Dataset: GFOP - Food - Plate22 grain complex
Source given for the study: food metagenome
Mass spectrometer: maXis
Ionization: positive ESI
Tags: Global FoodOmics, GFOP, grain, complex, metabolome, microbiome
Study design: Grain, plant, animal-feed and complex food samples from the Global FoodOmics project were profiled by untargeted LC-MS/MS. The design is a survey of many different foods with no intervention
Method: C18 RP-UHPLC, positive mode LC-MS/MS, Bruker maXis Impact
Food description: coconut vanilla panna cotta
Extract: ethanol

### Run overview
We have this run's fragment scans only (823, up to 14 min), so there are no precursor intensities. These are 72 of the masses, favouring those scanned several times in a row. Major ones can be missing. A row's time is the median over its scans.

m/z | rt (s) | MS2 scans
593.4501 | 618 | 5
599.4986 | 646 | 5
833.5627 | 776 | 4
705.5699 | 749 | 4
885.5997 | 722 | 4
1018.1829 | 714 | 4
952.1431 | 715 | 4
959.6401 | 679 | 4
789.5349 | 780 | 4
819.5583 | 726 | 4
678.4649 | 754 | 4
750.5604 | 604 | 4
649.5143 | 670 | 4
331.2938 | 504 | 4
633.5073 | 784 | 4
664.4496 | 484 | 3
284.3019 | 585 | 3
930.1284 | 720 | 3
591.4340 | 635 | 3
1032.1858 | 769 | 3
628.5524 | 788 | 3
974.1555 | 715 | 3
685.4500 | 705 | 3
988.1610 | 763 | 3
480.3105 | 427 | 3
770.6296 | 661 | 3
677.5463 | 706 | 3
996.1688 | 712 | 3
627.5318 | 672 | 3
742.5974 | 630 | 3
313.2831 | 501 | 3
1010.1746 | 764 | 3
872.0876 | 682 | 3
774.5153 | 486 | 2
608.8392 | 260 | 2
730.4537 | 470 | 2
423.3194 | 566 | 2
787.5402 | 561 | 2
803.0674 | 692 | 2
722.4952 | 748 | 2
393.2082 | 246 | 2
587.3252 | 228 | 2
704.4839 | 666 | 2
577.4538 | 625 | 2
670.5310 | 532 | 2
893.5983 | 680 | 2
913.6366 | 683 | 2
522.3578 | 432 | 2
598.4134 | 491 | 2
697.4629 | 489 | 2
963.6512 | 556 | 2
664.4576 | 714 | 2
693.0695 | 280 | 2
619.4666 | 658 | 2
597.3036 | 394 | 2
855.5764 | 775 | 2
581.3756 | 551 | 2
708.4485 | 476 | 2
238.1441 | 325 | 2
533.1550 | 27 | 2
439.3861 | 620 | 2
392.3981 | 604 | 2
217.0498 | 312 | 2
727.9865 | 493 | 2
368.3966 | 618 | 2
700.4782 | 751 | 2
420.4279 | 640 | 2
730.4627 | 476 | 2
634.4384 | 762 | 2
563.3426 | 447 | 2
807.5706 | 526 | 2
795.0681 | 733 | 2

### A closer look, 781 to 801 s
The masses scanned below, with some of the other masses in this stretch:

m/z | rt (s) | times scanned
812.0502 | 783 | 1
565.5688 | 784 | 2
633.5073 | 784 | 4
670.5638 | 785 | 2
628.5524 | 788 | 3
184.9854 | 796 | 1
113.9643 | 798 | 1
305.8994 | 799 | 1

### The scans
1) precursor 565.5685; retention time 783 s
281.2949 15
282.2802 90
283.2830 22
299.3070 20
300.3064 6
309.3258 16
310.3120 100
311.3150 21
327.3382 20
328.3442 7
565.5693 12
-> Likely N-[2-(hexadecanoylamino)ethyl]octadecanamide, CCCCCCCCCCCCCCCCCC(=O)NCCNC(=O)CCCCCCCCCCCCCCC or a close isomer (C36H72N2O2, [M+H]+). Class: Fatty Acyls.
Peaks:
281.2949 C18H37N2+
282.2802 C18H36NO+
299.3070 C18H39N2O+
309.3258 C20H41N2+
310.3120 C20H40NO+
327.3382 C20H43N2O+
565.5693 C36H73N2O2+ (precursor)

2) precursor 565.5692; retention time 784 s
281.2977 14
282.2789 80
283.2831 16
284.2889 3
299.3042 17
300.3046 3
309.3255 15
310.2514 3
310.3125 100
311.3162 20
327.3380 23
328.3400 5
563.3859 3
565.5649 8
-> Likely N-[2-(hexadecanoylamino)ethyl]octadecanamide, CCCCCCCCCCCCCCCCCC(=O)NCCNC(=O)CCCCCCCCCCCCCCC or a close isomer (C36H72N2O2, [M+H]+). Class: Fatty Acyls.
Peaks:
281.2977 C18H37N2+
282.2789 C18H36NO+
309.3255 C20H41N2+
310.3125 C20H40NO+
327.3380 C20H43N2O+
565.5649 C36H73N2O2+ (precursor)

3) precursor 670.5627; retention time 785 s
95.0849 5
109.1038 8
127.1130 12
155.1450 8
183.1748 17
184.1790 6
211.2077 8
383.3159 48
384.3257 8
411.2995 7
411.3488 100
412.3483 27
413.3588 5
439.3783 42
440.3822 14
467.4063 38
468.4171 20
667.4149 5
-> Likely formula C39H72O7 ([M+NH4]+, ion C39H76NO7+). Class: Glycerolipids.
Peaks:
95.0849 C7H11+
127.1130 C8H15O+
183.1748 C12H23O+
383.3159 C23H43O4+
411.3488 C25H47O4+
439.3783 C27H51O4+

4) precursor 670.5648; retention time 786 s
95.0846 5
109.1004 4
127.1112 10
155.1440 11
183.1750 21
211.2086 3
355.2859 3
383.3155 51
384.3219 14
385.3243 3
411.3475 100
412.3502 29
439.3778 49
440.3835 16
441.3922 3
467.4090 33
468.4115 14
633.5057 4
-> Likely formula C39H72O7 ([M+NH4]+, ion C39H76NO7+). Class: Glycerolipids.
Peaks:
95.0846 C7H11+
127.1112 C8H15O+
155.1440 C10H19O+
183.1750 C12H23O+
383.3155 C23H43O4+
411.3475 C25H47O4+
439.3778 C27H51O4+
467.4090 C29H55O4+

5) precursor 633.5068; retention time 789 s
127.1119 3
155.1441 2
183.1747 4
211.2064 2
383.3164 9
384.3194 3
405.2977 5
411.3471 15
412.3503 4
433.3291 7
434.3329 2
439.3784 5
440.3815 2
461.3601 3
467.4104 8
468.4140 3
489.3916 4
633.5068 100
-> Likely formula C37H70O6 ([M+Na]+, ion C37H70NaO6+). Class: Glycerolipids.
Peaks:
127.1119 C8H15O+
155.1441 C10H19O+
183.1747 C12H23O+
211.2064 C14H27O+
405.2977 C23H42NaO4+
433.3291 C25H46NaO4+
461.3601 C27H50NaO4+
489.3916 C29H54NaO4+
633.5068 C37H70NaO6+ (precursor)

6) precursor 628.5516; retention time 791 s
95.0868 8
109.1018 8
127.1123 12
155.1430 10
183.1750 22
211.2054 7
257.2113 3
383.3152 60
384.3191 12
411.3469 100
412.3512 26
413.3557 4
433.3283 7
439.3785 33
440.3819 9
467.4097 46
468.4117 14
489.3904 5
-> Appears at about the same time as scan 5, and the two masses fit one molecule, C37H70O6, as [M+Na]+ there and [M+NH4]+ here. triacylglycerol; TG 34:0; C37H70O6; [M+NH4]+. Only the total of carbons and double bonds is known.
Peaks:
95.0868 C7H11+
109.1018 C8H13+
127.1123 C8H15O+
155.1430 C10H19O+
183.1750 C12H23O+
211.2054 C14H27O+
383.3152 C23H43O4+
411.3469 C25H47O4+
439.3785 C27H51O4+
467.4097 C29H55O4+

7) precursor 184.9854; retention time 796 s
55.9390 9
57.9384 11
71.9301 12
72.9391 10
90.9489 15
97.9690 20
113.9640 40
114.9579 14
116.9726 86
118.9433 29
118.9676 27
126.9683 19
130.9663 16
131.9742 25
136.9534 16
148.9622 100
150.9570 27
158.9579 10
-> Likely inorganic or metal-containing ion.

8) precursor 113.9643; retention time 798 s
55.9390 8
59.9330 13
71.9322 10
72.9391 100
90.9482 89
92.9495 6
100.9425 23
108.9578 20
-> Likely inorganic or metal-containing ion.

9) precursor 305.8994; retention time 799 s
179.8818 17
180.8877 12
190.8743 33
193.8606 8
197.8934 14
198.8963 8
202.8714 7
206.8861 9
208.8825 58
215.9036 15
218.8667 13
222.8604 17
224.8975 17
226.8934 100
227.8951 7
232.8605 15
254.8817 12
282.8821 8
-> Likely inorganic or metal-containing ion.

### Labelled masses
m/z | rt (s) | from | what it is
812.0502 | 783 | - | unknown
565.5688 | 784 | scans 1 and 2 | likely N-[2-(hexadecanoylamino)ethyl]octadecanamide or an isomer, C36H72N2O2 [M+H]+, usually a lab contaminant
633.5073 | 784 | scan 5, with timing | probably [M+Na]+ of the molecule that gives 628.5524 (TG 34:0)
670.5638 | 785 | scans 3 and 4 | probably C39H72O7 [M+NH4]+
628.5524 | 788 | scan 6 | TG 34:0, C37H70O6 [M+NH4]+
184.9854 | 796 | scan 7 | probably an inorganic or metal-containing ion
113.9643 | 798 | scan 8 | probably an inorganic or metal-containing ion
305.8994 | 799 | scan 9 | probably an inorganic or metal-containing ion

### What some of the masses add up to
- At 788 s, 2 masses probably come from one molecule, TG 34:0 (C37H70O6): 628.5524 [M+NH4]+ and 633.5073 [M+Na]+.